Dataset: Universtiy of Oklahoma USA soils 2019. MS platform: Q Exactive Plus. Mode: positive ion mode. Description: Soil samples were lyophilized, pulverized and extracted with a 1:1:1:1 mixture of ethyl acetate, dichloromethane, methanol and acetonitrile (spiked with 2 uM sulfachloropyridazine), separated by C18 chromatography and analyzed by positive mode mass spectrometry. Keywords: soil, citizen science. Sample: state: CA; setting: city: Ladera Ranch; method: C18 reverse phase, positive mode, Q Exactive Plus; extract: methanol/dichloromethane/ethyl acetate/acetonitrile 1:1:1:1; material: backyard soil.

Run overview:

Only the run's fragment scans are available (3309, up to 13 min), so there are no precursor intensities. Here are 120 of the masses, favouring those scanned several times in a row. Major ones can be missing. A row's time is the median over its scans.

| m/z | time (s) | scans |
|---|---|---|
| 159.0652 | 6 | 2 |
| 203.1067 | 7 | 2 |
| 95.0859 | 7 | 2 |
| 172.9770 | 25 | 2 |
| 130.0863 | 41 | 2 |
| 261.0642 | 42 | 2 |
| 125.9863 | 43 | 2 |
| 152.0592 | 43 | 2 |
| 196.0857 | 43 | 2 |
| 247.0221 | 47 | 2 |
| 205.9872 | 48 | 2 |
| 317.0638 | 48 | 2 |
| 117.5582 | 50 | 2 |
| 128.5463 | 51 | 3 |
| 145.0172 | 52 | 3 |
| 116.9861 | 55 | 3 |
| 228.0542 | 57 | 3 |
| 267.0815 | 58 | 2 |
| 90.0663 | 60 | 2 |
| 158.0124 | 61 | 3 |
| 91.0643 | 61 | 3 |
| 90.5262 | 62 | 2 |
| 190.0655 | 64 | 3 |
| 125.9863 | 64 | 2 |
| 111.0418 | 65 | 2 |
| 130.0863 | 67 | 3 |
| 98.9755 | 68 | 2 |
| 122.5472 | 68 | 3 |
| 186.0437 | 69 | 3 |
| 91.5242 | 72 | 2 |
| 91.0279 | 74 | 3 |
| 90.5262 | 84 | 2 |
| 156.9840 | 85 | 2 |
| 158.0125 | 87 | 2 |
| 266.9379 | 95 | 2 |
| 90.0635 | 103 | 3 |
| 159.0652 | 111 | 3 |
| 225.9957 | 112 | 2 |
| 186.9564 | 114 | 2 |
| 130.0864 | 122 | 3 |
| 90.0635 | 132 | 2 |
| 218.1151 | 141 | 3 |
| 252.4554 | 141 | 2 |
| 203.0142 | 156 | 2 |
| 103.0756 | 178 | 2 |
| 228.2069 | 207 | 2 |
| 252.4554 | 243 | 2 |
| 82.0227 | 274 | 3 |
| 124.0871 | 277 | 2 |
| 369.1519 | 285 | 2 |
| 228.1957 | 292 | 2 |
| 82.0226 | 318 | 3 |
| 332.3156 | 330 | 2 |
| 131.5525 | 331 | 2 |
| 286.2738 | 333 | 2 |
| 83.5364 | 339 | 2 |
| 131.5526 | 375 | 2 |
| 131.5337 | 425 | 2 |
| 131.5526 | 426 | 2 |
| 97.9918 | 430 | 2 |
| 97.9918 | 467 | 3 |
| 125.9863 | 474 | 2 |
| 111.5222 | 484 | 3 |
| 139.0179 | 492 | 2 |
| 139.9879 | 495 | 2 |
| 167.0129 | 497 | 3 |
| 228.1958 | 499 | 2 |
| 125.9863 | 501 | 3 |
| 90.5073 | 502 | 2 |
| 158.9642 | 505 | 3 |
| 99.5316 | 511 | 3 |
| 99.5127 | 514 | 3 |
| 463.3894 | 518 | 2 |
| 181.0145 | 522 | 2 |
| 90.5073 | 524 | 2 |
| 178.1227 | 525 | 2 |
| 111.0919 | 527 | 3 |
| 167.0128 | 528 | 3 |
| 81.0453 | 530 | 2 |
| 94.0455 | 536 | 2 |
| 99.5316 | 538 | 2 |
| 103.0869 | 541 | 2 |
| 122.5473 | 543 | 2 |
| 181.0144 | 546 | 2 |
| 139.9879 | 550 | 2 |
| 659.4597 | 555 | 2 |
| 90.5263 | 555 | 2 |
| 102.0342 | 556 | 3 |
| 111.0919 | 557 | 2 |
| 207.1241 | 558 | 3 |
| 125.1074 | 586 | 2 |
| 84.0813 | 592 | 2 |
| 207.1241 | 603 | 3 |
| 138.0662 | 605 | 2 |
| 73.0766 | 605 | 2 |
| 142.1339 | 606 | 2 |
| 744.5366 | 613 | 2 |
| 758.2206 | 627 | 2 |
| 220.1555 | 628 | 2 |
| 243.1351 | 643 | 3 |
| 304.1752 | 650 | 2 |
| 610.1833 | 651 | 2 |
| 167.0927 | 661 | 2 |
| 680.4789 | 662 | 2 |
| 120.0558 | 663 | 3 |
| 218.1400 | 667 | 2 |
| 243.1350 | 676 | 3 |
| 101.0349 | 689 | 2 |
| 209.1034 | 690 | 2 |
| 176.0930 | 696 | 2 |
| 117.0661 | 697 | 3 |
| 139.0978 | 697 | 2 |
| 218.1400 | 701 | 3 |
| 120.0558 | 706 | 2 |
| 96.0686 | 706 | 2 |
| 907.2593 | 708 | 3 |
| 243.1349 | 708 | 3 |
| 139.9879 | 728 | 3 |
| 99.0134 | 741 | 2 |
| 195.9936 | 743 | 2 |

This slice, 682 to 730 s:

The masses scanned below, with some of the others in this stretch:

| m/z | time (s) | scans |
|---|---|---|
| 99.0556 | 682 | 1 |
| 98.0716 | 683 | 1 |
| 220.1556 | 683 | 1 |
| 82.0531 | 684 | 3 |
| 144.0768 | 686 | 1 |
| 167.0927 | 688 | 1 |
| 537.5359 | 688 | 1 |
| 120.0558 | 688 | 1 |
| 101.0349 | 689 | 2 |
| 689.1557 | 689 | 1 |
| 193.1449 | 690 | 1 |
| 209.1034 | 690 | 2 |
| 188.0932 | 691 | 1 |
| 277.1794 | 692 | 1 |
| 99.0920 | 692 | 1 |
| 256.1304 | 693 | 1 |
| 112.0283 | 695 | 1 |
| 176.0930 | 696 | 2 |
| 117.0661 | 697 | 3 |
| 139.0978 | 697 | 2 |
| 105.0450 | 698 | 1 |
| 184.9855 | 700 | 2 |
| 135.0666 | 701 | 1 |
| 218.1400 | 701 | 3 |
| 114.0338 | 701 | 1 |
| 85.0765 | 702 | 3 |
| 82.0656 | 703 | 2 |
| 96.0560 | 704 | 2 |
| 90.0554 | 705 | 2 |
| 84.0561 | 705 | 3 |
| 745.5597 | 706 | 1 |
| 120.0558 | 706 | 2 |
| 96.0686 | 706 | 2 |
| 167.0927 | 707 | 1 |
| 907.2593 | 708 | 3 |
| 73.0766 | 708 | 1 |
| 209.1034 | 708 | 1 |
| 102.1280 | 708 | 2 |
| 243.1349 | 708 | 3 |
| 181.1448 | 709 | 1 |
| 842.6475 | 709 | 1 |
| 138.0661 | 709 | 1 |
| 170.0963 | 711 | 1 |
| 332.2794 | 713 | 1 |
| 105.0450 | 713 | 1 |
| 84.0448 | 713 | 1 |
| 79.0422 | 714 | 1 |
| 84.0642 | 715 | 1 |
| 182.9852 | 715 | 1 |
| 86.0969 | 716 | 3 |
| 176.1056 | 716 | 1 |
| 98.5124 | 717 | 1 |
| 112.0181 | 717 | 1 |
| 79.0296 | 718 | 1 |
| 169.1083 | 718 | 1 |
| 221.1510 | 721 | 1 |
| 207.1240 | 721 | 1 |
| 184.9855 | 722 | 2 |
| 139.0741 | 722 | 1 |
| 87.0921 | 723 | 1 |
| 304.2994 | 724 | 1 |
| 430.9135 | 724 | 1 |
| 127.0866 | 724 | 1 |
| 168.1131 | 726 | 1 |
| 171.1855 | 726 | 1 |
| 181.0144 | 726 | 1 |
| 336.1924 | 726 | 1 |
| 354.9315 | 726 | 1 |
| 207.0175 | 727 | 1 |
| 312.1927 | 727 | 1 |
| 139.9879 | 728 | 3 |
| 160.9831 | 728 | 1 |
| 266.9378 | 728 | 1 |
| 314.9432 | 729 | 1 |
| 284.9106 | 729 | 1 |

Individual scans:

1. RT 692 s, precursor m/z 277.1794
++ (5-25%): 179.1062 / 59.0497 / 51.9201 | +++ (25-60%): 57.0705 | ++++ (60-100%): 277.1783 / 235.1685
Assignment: Neutral losses: C2H2O to 235.1685. Candidate ion formulas, none certain: C17H25O3+ 0.82. Assuming C17H25O3+: fragment formulas: 235.1685 C15H23O2+, 179.1062 C11H15O2+, 57.0705 C4H9+. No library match.

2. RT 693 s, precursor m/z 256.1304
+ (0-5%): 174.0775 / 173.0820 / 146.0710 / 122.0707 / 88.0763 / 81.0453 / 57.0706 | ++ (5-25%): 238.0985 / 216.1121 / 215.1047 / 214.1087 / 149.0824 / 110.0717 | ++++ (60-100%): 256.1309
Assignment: Neutral losses: C6H10O4 to 110.0717. Small ions: 149.0824 C7H9N4+, 122.0707 C6H8N3+, 88.0763 C4H10NO+, 81.0453 C4H5N2+, 57.0706 C4H9+. Candidate ion formulas, none certain: C12H14N7+ 0.11. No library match.

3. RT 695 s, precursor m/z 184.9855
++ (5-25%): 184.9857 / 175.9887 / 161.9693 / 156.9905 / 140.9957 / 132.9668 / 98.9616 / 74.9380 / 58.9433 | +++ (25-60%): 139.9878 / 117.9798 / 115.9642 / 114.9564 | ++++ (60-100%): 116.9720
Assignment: Reads as inorganic or metal-containing ion.

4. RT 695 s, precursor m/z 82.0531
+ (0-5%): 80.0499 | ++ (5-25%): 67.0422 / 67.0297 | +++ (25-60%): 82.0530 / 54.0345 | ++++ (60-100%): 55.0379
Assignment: Small ions: 67.0297 C3H3N2+, 54.0345 C3H4N+. No formula scored well. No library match.

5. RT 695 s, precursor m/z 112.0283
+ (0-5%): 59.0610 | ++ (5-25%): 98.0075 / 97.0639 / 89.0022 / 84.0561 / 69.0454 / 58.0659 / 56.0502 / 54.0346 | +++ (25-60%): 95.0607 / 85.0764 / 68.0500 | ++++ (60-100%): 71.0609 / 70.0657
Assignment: Small ions: 54.0346 C3H4N+. No formula scored well. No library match.

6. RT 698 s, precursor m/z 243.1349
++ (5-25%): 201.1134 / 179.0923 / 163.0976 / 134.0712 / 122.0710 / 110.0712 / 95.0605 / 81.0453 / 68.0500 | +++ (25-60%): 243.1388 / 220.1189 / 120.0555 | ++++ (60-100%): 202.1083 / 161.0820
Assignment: Small ions: 134.0712 C7H8N3+, 122.0710 C6H8N3+, 120.0555 C6H6N3+, 95.0605 C5H7N2+, 68.0500 C4H6N+. Candidate ion formulas, none certain: C12H15N6+ 0.36. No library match.

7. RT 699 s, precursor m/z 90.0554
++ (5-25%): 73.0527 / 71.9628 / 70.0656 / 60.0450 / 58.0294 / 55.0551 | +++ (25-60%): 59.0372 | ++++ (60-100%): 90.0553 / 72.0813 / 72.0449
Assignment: Neutral losses: H2O to 72.0449, CH4O to 58.0294. Ion formula probably C3H8NO2+.
Ranked candidates for C3H7NO2 [M+H]+: Lactamide, CC(O)C(N)=O (0.12) | not listed (0.88)

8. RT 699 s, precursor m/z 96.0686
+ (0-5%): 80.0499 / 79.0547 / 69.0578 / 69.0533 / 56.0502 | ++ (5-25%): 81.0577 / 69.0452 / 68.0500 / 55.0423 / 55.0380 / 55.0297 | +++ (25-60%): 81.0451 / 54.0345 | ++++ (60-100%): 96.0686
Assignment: Small ions: 81.0451 C4H5N2+, 69.0452 C3H5N2+, 68.0500 C4H6N+, 55.0297 C2H3N2+, 54.0345 C3H4N+. No formula scored well. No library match.

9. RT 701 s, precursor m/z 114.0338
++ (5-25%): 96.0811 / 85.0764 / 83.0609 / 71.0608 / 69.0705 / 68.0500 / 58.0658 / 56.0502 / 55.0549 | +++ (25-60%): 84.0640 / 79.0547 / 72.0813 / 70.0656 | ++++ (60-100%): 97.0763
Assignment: No formula scored well. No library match.

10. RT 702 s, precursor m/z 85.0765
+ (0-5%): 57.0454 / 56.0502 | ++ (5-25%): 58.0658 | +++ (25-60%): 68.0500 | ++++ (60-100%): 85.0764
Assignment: Neutral losses: NH3 to 68.0500, HCN to 58.0658. Ion C4H9N2+, likely [M+H]+ of C4H8N2; structure open.
Ranked candidates for C4H8N2 [M+H]+: 4-aminobutanenitrile, N#CCCCN (0.06) | 2-methylpropane-1,3-diimine, CC(C=N)C=N (0.04) | not listed (0.90)

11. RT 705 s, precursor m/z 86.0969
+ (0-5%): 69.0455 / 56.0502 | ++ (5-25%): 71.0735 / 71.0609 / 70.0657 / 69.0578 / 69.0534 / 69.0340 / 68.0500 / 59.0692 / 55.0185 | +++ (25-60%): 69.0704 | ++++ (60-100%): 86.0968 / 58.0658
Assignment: Neutral losses: NH3 to 69.0704, C2H4 to 58.0658. Ion C5H12N+, likely [M+H]+ of C5H11N; structure open.

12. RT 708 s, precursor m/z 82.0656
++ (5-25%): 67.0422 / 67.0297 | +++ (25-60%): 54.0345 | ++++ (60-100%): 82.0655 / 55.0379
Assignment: Neutral losses: C2H4 to 54.0345. Ion C5H8N+, likely [M+H]+ of C5H7N; structure open.

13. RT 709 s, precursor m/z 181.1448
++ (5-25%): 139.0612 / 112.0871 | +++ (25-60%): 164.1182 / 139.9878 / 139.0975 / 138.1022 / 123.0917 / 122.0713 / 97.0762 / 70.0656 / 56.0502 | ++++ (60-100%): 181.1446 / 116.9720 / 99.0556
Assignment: Neutral losses: NH3 to 164.1182, C3H6 to 139.0975, C3H9N to 122.0713. Peaks explained: 139.0975 C6H11N4+, 123.0917 C7H11N2+. Ion formula probably C9H17N4+.

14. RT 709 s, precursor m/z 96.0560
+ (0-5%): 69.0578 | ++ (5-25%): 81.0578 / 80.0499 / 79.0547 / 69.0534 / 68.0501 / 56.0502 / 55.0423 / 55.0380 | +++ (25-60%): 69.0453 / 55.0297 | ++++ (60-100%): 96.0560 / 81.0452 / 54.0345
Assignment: Neutral losses: HCN to 69.0453. Ion formula probably C4H6N3+.

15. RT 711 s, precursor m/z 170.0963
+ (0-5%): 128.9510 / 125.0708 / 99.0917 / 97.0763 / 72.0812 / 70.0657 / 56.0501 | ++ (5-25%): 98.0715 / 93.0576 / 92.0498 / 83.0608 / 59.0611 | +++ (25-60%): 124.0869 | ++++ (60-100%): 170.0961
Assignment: Neutral losses: C6H6 to 92.0498. The ion is C12H12N+.

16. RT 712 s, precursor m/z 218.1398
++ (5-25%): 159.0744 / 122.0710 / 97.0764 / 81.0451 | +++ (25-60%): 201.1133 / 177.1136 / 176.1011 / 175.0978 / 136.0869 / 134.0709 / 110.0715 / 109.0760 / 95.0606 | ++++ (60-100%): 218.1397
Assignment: Neutral losses: NH3 to 201.1133. The ion is C11H16N5+. A better scan would help confirm this.

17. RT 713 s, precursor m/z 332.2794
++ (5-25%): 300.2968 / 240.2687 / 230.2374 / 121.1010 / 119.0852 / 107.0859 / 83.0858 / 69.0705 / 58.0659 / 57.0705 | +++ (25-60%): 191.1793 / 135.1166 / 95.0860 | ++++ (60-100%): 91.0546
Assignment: Ion formula probably C18H38NO4+. This spectrum alone may not be enough to confirm it.

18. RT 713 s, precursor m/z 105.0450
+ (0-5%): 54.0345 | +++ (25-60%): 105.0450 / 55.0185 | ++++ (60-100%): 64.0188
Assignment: Ion formula probably C6H5N2+. A better scan would help confirm this.

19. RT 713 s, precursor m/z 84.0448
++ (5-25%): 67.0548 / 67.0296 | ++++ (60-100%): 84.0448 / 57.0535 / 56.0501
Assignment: Neutral losses: CO to 56.0501. Ion formula probably C4H6NO+. This spectrum alone may not be enough to confirm it.

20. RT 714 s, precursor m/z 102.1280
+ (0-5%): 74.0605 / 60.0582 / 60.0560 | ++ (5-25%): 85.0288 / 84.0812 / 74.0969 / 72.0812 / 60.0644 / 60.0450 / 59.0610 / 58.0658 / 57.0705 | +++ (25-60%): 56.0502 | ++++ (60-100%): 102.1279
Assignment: Neutral losses: C2H4 to 74.0969. Assigned ions: 74.0969 C4H12N+, 72.0812 C4H10N+, 58.0658 C3H8N+, 57.0705 C4H9+. The ion is C6H16N+.

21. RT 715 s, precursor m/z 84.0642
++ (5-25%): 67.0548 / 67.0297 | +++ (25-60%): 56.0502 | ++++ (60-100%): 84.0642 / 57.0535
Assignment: Neutral losses: HCN to 57.0535. No formula scored well. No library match.

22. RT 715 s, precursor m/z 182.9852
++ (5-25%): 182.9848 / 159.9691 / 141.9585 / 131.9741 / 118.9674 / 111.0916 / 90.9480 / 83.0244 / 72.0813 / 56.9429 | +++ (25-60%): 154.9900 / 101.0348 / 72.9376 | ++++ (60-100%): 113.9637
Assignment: Probably not a sample metabolite as such: iron adduct ion, FeC5H7N2O2+.

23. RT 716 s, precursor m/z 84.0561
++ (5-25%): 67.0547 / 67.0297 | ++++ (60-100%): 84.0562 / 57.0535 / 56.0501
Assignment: Small ions: 67.0547 C5H7+, 67.0297 C3H3N2+, 56.0501 C3H6N+. No formula scored well. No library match.

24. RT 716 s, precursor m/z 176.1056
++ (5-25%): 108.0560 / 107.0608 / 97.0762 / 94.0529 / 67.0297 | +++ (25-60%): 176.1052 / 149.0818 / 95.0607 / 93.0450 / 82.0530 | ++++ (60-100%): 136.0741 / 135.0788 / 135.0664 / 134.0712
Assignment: Small ions: 134.0712 C7H8N3+, 107.0608 C6H7N2+. No formula scored well. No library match.

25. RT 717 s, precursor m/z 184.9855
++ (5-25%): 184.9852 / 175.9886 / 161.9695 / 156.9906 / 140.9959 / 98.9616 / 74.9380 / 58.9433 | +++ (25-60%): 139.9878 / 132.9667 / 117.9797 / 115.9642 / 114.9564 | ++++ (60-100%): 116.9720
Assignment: Reads as inorganic or metal-containing ion.

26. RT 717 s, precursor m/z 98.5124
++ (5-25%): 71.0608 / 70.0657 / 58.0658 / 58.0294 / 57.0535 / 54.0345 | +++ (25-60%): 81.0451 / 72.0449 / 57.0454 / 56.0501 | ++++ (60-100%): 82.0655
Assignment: No formula scored well. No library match.

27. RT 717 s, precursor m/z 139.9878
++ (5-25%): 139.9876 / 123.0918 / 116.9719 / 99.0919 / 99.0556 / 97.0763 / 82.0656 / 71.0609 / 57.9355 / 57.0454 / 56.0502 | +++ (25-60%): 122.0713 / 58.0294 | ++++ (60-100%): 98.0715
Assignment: Reads as inorganic or metal-containing ion. A better scan would help confirm this.

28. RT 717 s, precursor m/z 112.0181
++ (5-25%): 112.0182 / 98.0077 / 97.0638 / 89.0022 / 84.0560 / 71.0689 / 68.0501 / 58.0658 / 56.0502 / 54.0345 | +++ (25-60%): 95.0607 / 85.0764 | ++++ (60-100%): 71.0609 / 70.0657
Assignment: No formula scored well. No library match.

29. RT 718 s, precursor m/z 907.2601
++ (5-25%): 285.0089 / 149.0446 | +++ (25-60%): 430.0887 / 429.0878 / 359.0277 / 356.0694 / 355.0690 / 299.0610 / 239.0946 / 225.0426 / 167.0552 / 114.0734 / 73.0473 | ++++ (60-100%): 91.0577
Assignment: Reads as siloxane background ion.

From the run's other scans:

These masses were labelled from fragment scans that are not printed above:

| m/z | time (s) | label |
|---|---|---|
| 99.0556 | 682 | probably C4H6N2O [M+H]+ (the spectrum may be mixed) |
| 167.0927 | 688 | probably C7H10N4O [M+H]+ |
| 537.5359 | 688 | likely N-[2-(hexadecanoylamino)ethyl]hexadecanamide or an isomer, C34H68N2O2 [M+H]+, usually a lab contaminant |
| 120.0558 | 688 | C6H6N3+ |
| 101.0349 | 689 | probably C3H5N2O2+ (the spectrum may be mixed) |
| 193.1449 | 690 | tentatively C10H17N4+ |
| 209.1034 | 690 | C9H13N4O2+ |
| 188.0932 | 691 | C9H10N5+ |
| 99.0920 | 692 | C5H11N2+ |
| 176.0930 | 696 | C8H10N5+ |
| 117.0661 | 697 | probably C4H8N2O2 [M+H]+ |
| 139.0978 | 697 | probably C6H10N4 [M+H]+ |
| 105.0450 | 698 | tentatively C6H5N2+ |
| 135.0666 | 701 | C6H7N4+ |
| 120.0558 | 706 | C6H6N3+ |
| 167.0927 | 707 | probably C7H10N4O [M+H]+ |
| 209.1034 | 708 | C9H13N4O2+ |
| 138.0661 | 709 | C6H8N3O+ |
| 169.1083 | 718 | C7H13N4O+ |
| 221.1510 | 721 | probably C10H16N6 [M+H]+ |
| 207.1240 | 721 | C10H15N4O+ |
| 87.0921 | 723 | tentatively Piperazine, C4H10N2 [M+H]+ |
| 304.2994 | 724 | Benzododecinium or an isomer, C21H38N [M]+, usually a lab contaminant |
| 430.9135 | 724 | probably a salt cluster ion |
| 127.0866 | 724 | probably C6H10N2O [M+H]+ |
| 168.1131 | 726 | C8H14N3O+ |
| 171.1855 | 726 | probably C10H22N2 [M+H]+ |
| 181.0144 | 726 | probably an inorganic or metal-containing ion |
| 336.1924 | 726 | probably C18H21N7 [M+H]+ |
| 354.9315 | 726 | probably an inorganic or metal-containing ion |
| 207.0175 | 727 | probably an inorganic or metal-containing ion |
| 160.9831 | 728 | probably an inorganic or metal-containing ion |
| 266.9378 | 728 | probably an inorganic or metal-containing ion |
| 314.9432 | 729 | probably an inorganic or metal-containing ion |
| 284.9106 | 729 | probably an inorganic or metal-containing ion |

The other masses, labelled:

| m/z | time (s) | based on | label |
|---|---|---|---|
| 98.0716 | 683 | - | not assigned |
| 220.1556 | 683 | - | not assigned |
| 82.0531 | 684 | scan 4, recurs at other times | not assigned (perhaps background, or a peak's tail) |
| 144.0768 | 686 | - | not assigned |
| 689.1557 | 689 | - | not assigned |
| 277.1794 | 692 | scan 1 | not assigned |
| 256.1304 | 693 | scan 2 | not assigned |
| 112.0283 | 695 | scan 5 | not assigned |
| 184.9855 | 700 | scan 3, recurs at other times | probably an inorganic or metal-containing ion (perhaps background, or a peak's tail) |
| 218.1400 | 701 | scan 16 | probably C11H16N5+ |
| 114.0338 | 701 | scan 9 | not assigned |
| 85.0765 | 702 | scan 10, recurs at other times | probably C4H8N2 [M+H]+ (perhaps background, or a peak's tail) |
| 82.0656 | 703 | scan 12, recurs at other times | probably C5H7N [M+H]+ (perhaps background, or a peak's tail) |
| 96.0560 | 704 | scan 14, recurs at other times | tentatively C4H6N3+ (perhaps background, or a peak's tail) |
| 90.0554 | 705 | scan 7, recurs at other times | tentatively C3H8NO2+ (perhaps background, or a peak's tail) |
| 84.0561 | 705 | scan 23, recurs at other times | not assigned (perhaps background, or a peak's tail) |
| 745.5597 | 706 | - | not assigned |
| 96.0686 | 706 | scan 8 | not assigned |
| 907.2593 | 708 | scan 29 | probably a siloxane background ion |
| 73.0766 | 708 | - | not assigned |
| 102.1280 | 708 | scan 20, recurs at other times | probably C6H16N+ (perhaps background, or a peak's tail) |
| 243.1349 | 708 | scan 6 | not assigned |
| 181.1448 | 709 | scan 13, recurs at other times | tentatively C9H17N4+ (perhaps background, or a peak's tail) |
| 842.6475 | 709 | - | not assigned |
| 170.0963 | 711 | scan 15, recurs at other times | probably C12H12N+ (perhaps background, or a peak's tail) |
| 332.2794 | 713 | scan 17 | tentatively C18H38NO4+ |
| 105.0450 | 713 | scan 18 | tentatively C6H5N2+ |
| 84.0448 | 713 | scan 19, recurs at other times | tentatively C4H6NO+ (perhaps background, or a peak's tail) |
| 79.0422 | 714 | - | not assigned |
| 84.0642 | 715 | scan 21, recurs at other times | not assigned (perhaps background, or a peak's tail) |
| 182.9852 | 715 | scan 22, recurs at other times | probably an iron adduct ion (perhaps background, or a peak's tail) |
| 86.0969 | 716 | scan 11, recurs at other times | probably C5H11N [M+H]+ (perhaps background, or a peak's tail) |
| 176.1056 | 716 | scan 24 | not assigned |
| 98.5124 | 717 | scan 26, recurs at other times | not assigned (perhaps background, or a peak's tail) |
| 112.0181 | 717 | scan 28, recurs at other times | not assigned (perhaps background, or a peak's tail) |
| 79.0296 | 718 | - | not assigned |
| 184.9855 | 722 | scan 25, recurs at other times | probably an inorganic or metal-containing ion (perhaps background, or a peak's tail) |
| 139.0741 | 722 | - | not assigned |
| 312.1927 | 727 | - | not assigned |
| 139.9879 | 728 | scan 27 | probably an inorganic or metal-containing ion |